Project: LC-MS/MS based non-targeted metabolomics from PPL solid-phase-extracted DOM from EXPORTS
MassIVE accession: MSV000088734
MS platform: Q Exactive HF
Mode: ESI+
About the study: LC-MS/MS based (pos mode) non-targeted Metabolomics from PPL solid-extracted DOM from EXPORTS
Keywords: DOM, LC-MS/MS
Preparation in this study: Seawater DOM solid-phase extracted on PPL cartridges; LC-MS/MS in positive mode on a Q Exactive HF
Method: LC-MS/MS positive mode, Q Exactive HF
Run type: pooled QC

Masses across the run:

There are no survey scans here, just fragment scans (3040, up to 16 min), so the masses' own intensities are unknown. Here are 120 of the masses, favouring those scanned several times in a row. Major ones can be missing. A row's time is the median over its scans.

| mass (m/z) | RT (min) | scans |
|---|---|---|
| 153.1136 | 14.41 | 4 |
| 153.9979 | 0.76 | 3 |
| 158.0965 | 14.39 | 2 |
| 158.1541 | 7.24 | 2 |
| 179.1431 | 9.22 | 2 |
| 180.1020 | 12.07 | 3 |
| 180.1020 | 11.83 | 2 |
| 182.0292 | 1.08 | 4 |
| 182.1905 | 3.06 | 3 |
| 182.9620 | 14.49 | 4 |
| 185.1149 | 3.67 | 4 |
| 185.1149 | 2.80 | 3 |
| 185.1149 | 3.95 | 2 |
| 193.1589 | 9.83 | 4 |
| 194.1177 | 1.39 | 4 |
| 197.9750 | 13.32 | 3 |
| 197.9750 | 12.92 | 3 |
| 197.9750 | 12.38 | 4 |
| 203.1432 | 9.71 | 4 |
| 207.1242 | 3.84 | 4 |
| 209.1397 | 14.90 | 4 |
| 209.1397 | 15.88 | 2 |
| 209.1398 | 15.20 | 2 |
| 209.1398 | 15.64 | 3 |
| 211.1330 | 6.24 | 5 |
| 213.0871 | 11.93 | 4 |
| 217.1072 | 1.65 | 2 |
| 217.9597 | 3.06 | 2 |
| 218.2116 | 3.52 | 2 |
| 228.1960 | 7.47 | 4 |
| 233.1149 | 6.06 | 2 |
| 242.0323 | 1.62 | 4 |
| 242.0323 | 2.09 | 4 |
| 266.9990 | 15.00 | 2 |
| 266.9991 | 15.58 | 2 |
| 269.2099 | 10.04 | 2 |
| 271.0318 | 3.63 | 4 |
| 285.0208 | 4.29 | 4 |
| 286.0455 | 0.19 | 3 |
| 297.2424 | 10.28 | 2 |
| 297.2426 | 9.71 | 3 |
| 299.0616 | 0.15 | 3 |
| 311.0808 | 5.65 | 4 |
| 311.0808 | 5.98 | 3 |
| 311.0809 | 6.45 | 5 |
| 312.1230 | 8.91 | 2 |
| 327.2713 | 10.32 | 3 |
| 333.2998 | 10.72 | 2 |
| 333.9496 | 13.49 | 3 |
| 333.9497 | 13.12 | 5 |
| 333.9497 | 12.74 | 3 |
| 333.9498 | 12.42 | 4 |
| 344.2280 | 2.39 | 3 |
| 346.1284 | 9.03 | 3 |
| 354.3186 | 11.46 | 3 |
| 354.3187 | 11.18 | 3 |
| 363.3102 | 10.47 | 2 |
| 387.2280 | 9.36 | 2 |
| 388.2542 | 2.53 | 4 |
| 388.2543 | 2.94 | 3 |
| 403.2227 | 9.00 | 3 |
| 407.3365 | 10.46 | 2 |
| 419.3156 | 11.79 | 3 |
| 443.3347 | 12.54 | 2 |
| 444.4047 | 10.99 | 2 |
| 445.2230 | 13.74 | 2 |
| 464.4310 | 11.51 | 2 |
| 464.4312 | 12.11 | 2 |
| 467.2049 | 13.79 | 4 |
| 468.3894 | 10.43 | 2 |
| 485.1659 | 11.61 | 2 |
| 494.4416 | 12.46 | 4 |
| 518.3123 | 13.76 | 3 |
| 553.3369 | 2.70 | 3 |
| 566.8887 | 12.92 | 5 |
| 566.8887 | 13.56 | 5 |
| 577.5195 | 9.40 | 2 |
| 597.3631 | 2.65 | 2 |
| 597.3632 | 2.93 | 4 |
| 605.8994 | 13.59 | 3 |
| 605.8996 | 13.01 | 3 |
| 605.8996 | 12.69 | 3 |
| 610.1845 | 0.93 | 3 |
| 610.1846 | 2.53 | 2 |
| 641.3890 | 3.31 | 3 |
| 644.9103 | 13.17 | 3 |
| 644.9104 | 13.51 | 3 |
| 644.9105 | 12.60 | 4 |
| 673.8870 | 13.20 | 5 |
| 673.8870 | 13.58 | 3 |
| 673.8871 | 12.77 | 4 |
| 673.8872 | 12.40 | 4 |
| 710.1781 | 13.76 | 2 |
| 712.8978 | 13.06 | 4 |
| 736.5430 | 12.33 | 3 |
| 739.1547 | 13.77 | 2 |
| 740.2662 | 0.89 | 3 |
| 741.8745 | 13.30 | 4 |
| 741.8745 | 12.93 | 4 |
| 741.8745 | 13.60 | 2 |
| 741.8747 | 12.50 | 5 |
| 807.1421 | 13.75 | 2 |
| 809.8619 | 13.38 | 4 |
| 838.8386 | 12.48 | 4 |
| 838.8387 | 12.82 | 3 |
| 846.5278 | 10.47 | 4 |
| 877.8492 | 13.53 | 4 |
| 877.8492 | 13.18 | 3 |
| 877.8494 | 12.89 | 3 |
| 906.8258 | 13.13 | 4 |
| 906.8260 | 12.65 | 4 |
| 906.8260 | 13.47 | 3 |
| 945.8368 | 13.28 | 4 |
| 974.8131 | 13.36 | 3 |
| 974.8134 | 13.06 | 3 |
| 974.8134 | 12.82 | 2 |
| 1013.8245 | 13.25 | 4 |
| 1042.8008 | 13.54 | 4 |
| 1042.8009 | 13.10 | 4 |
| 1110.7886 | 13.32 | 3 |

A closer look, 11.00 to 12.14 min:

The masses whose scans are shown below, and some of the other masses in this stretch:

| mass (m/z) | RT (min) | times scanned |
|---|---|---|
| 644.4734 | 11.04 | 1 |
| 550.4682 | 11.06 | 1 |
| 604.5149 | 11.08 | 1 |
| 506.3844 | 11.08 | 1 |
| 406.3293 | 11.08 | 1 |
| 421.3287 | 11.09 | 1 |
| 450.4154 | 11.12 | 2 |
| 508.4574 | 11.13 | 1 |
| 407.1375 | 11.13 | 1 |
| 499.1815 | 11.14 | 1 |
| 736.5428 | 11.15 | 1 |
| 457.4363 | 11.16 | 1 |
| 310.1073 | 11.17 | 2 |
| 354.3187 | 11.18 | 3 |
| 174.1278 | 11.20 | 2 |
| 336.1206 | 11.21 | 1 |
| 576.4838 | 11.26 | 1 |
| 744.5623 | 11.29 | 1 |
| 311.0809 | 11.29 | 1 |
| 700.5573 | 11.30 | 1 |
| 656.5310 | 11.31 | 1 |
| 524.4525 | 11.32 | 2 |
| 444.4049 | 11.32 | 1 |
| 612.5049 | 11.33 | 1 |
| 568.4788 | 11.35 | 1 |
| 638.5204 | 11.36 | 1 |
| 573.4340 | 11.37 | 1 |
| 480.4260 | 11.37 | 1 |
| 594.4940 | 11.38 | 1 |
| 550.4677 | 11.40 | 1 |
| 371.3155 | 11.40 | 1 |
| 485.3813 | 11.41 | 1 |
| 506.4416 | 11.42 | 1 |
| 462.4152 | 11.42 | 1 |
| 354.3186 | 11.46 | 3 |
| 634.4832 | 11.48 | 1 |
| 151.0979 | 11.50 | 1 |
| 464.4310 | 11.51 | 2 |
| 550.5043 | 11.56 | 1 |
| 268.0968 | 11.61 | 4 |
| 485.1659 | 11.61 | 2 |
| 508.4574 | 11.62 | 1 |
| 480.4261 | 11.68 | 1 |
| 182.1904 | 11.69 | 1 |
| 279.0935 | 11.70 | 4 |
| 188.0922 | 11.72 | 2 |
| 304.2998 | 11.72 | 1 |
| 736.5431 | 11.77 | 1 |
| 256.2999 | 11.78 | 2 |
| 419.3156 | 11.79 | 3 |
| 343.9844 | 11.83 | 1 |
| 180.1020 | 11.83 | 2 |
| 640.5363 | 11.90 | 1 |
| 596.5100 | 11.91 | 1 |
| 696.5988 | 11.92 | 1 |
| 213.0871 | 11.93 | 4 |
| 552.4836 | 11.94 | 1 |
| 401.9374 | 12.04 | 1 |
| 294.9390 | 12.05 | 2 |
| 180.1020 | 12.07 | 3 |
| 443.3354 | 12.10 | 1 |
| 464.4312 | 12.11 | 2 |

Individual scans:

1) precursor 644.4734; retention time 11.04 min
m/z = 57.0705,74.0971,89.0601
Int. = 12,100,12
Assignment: Candidate ion formulas, none certain: C35H66NO9+ 0.74. Assuming C35H66NO9+: fragments: 74.0971 C4H12N+, 57.0705 C4H9+. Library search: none.

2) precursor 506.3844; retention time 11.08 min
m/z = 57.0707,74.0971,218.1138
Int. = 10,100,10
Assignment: Ion formula probably C30H52NO5+. Confidence 0.80.
Peaks:
57.0707 C4H9+
74.0971 C4H12N+

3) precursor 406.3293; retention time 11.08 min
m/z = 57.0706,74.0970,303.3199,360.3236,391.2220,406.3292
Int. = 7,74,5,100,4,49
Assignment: Ion formula probably C23H45NNaO3+. This scan alone may not settle the call. Confidence 0.84.
Candidates for C23H45NO3 [M+Na]+, with the chance of each:
Serinolamide A, CCCCCCCCCCCCCC=CCCC(=O)N(C)C(CO)COC: 0.21
11-(dodecanoylamino)undecanoic acid, CCCCCCCCCCCC(=O)NCCCCCCCCCCC(=O)O: 0.03
something else: 0.76
Peaks:
57.0706 C4H9+
74.0970 C4H12N+
360.3236 C22H43NNaO+ (CH2O2 lost)
406.3292 C23H45NNaO3+ (precursor)

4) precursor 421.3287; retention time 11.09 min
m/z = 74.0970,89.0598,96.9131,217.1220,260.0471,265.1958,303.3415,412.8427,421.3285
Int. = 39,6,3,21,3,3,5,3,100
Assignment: Formula: undetermined. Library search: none.

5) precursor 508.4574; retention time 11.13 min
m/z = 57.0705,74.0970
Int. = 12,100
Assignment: Formula: undetermined. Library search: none.

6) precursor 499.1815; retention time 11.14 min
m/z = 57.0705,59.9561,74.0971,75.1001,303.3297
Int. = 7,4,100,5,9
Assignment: Formula: undetermined. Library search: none.

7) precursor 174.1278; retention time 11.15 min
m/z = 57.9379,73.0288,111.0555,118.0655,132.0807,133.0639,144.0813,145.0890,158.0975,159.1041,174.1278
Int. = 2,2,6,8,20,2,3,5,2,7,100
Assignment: Likely 2,2,4-Trimethyl-1,2-dihydroquinoline, CC1=CC(C)(C)Nc2ccccc21 (C12H15N, [M+H]+). Confidence 0.83.
Candidates for C12H15N [M+H]+, with the chance of each:
2,2,4-Trimethyl-1,2-dihydroquinoline, CC1=CC(C)(C)Nc2ccccc21: 0.83
something else: 0.17
Peaks:
118.0655 C8H8N+ (C4H8 lost)
132.0807 C9H10N+ (C3H6 lost)
144.0813 C10H10N+ (C2H6 lost)
145.0890 C10H11N+•
158.0975 C11H12N+ (CH4 lost)
159.1041 C11H13N+•
174.1278 C12H16N+ (precursor)

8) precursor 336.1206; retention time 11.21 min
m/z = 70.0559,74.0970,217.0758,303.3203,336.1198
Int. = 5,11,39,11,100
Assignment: Ion formula probably C18H19NNaO4+.

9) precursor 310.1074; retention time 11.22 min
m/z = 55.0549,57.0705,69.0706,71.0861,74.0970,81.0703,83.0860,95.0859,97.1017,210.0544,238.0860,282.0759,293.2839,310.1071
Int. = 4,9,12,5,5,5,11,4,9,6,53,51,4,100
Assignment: Ion formula probably C18H16NO4+. Confidence 0.60.
Candidates for C18H15NO4 [M+H]+, with the chance of each:
ethyl 4-(1,3-dioxo-4H-isoquinolin-2-yl)benzoate, CCOC(=O)c1ccc(N2C(=O)Cc3ccccc3C2=O)cc1: 0.22
something else: 0.78
Peaks:
55.0549 C4H7+
57.0705 C4H9+
69.0706 C5H9+
81.0703 C6H9+
238.0860 C15H12NO2+ (C3H4O2 lost)
282.0759 C16H12NO4+ (C2H4 lost)
310.1071 C18H16NO4+ (precursor)

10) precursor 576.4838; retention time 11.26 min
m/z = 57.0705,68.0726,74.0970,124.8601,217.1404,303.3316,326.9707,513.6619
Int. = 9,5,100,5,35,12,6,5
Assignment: Formula: undetermined. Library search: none.

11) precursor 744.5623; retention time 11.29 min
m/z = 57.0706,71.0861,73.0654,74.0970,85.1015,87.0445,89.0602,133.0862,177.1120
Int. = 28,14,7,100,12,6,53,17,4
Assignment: Ion formula probably C41H78NO10+. This spectrum alone may not be enough to confirm it. Confidence 0.64.
Peaks:
57.0706 C4H9+
71.0861 C5H11+
73.0654 C4H9O+
85.1015 C6H13+
87.0445 C4H7O2+

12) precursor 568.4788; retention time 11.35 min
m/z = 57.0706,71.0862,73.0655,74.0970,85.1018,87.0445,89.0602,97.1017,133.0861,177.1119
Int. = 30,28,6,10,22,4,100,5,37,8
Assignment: [M+NH4]+ of C30H62O8; a weak lead is CCCCCCCCCCCCCCCCOCCOCCOCCOCCOCCOCCOCCO or something close to it. Confidence 0.66.
Peaks:
57.0706 C4H9+
71.0862 C5H11+
73.0655 C4H9O+
85.1018 C6H13+
87.0445 C4H7O2+
97.1017 C7H13+

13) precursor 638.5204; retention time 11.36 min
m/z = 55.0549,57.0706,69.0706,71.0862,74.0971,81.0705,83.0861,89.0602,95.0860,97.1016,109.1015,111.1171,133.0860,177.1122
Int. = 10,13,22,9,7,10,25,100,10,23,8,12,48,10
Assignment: [M+NH4]+ of C34H68O9; a weak lead is CCCCCCCCC=CCCCCCCCCOCCOCCOCCOCCOCCOCCOCCOCCO or something close to it. Confidence 0.53. Likely class: Organooxygen compounds.
Peaks:
55.0549 C4H7+
57.0706 C4H9+
69.0706 C5H9+
71.0862 C5H11+
81.0705 C6H9+
83.0861 C6H11+
95.0860 C7H11+
97.1016 C7H13+
109.1015 C8H13+
111.1171 C8H15+

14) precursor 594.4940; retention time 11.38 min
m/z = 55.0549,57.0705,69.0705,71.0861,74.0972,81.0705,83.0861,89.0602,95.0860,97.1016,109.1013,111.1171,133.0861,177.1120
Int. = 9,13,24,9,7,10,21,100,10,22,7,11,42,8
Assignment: [M+NH4]+ of C32H64O8; a weak lead is CCCCCCCCC=CCCCCCCCCOCCOCCOCCOCCOCCOCCOCCO or something close to it. Confidence 0.61.
Peaks:
55.0549 C4H7+
57.0705 C4H9+
69.0705 C5H9+
71.0861 C5H11+
81.0705 C6H9+
83.0861 C6H11+
95.0860 C7H11+
97.1016 C7H13+
109.1013 C8H13+
111.1171 C8H15+

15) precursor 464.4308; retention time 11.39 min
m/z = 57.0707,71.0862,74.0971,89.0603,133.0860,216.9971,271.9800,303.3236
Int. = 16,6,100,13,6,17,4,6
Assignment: Formula: undetermined. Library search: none.

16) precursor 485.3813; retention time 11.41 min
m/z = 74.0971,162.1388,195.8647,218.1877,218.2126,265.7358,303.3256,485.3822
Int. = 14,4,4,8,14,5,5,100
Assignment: The ion is C26H54NaO6+. This ion alone may not settle the call.

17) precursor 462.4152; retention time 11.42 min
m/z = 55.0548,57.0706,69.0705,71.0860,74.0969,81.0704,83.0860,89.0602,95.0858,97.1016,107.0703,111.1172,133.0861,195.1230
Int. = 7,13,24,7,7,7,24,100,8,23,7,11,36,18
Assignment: [M+NH4]+ of C26H52O5; a weak lead is 2-[2-[2-(2-octadec-9-enoxyethoxy)ethoxy]ethoxy]ethanol, CCCCCCCCC=CCCCCCCCCOCCOCCOCCOCCO or something close to it. Confidence 0.63.
Peaks:
55.0548 C4H7+
57.0706 C4H9+
69.0705 C5H9+
71.0860 C5H11+
81.0704 C6H9+
83.0860 C6H11+
95.0858 C7H11+
97.1016 C7H13+
107.0703 C4H11O3+
111.1172 C8H15+
195.1230 C8H19O5+

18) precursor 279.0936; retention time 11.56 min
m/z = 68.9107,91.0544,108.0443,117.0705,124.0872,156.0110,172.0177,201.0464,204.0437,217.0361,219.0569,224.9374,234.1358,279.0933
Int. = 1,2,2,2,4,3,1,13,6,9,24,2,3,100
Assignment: Ion formula probably C18H16OP+.

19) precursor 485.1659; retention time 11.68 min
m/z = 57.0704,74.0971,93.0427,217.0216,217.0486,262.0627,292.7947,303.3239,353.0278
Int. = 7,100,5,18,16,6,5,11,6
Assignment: Formula: undetermined. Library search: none.

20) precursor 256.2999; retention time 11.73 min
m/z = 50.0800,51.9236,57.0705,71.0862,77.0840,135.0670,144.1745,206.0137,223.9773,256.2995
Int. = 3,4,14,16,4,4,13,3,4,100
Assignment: The ion is C17H38N+. This scan alone may not settle the call. Confidence 0.98.
Peaks:
57.0705 C4H9+
71.0862 C5H11+
144.1745 C9H22N+
256.2995 C17H38N+ (precursor)

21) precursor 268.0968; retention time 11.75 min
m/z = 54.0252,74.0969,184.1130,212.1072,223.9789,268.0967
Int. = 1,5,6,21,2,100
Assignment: Ion formula probably C16H14NO3+. Confidence 0.83. Likely class: Coumarins and derivatives.
Peaks:
184.1130 C13H14N+ (C3O3 lost)
212.1072 C14H14NO+ (C2O2 lost)
268.0967 C16H14NO3+ (precursor)

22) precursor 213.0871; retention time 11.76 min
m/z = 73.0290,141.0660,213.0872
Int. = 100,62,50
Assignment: Ion C9H13N2O4+, likely [M+H]+ of C9H12N2O4; structure open. Confidence 0.84.
Peaks:
73.0290 C3H5O2+
141.0660 C6H9N2O2+ (C3H4O2 lost)
213.0872 C9H13N2O4+ (precursor)

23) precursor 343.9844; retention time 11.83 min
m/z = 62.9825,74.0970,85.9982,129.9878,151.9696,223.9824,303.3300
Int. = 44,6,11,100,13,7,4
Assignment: Reads as inorganic or metal-containing ion. Confidence 0.80.

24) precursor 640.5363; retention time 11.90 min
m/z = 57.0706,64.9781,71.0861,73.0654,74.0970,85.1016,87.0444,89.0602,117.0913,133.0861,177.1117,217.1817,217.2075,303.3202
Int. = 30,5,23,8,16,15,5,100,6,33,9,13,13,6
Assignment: [M+NH4]+ of C34H70O9; a weak lead is CCCCCCCCCCCCCCCCCCOCCOCCOCCOCCOCCOCCOCCOCCO or something close to it. Confidence 0.60.
Peaks:
57.0706 C4H9+
71.0861 C5H11+
73.0654 C4H9O+
85.1016 C6H13+
87.0444 C4H7O2+
117.0913 C6H13O2+

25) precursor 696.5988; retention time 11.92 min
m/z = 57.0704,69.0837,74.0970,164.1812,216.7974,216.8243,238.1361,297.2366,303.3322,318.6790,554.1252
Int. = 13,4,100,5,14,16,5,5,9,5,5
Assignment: Formula: undetermined. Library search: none.

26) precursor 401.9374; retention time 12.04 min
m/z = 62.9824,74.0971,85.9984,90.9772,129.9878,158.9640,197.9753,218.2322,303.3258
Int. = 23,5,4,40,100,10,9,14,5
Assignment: Reads as inorganic or metal-containing ion. Confidence 0.80.

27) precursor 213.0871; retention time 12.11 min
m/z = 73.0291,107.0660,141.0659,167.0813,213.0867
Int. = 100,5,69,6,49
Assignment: Ion C9H13N2O4+, likely [M+H]+ of C9H12N2O4; structure open. Confidence 0.84.
Peaks:
73.0291 C3H5O2+
141.0659 C6H9N2O2+ (C3H4O2 lost)
167.0813 C8H11N2O2+ (CH2O2 lost)
213.0867 C9H13N2O4+ (precursor)

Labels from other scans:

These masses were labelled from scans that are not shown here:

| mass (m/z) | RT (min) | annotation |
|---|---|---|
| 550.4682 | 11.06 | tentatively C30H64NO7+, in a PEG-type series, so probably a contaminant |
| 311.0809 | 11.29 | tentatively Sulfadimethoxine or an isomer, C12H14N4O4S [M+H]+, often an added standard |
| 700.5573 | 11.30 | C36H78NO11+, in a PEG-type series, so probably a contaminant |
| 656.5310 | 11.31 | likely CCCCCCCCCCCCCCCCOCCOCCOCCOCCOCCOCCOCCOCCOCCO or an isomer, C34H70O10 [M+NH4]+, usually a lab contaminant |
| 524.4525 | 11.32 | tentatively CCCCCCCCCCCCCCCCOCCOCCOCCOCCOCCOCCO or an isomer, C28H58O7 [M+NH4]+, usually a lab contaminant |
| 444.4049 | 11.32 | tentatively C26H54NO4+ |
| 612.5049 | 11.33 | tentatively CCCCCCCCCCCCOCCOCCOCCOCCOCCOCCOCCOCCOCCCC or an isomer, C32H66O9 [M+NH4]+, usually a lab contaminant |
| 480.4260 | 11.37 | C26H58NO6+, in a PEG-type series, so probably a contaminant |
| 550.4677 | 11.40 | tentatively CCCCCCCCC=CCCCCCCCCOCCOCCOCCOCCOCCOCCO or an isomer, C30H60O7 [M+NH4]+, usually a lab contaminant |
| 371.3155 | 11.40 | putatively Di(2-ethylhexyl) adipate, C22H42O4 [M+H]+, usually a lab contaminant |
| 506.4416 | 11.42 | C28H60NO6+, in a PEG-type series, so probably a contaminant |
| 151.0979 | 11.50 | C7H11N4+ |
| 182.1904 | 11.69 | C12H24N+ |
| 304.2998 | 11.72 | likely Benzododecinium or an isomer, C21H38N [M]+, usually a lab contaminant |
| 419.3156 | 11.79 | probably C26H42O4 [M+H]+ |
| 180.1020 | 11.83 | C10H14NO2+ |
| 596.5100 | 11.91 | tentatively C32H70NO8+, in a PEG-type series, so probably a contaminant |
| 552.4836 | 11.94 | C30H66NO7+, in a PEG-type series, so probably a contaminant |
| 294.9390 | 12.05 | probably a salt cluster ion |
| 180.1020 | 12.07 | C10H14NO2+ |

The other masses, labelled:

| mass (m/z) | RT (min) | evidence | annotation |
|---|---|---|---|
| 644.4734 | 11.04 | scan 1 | unknown |
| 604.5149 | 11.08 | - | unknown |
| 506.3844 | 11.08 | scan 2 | tentatively C30H52NO5+ |
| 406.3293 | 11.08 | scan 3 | tentatively C23H45NNaO3+ |
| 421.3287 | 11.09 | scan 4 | unknown |
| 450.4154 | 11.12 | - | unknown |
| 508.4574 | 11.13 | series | probably a PEG-type polymer or detergent, one of a series 44.026 Da apart in neutral mass |
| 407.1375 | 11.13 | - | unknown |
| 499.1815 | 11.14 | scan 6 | unknown |
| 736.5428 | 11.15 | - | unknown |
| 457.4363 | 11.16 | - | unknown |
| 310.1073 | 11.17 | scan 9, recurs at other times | tentatively C18H16NO4+ (perhaps background, or a peak's tail) |
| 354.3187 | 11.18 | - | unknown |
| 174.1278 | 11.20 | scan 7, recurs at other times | likely 2,2,4-Trimethyl-1,2-dihydroquinoline, C12H15N [M+H]+, usually a lab contaminant (perhaps background, or a peak's tail) |
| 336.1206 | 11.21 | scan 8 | tentatively C18H19NNaO4+ |
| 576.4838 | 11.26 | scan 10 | unknown |
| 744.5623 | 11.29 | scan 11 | tentatively C41H78NO10+ |
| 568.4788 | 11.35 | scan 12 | tentatively CCCCCCCCCCCCCCCCOCCOCCOCCOCCOCCOCCOCCO or an isomer, C30H62O8 [M+NH4]+, usually a lab contaminant |
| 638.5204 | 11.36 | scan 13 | tentatively CCCCCCCCC=CCCCCCCCCOCCOCCOCCOCCOCCOCCOCCOCCO or an isomer, C34H68O9 [M+NH4]+, usually a lab contaminant |
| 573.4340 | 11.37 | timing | probably [M+Na]+ of the molecule that gives 568.4788 (tentatively CCCCCCCCCCCCCCCCOCCOCCOCCOCCOCCOCCOCCO or an isomer), usually a lab contaminant |
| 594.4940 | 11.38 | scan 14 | tentatively CCCCCCCCC=CCCCCCCCCOCCOCCOCCOCCOCCOCCOCCO or an isomer, C32H64O8 [M+NH4]+, usually a lab contaminant |
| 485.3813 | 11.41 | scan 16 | probably C26H54NaO6+ |
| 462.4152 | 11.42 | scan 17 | tentatively 2-[2-[2-(2-octadec-9-enoxyethoxy)ethoxy]ethoxy]ethanol or an isomer, C26H52O5 [M+NH4]+, usually a lab contaminant |
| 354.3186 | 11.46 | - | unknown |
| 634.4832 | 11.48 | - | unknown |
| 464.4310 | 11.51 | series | probably a PEG-type polymer or detergent, one of a series 44.026 Da apart in neutral mass |
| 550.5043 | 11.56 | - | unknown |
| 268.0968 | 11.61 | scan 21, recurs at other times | tentatively C16H14NO3+ (perhaps background, or a peak's tail) |
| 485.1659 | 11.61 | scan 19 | unknown |
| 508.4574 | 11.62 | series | probably a PEG-type polymer or detergent, one of a series 44.026 Da apart in neutral mass |
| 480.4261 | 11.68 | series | probably a PEG-type polymer or detergent, one of a series 44.026 Da apart in neutral mass |
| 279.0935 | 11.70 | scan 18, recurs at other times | tentatively C18H16OP+ (perhaps background, or a peak's tail) |
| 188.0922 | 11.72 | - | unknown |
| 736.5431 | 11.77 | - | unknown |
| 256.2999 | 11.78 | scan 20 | probably C17H38N+ |
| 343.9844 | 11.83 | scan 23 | probably an inorganic or metal-containing ion |
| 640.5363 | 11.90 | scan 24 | tentatively CCCCCCCCCCCCCCCCCCOCCOCCOCCOCCOCCOCCOCCOCCO or an isomer, C34H70O9 [M+NH4]+, usually a lab contaminant |
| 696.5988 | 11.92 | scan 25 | unknown |
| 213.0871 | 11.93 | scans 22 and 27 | probably C9H12N2O4 [M+H]+ |
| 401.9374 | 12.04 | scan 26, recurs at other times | probably an inorganic or metal-containing ion (perhaps background, or a peak's tail) |
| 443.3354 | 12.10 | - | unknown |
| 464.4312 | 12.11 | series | probably a PEG-type polymer or detergent, one of a series 44.026 Da apart in neutral mass |

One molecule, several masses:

- At 11.35 min, 2 masses probably come from one molecule, tentatively CCCCCCCCCCCCCCCCOCCOCCOCCOCCOCCOCCOCCO or an isomer (C30H62O8), usually a lab contaminant: 568.4788 [M+NH4]+ and 573.4340 [M+Na]+.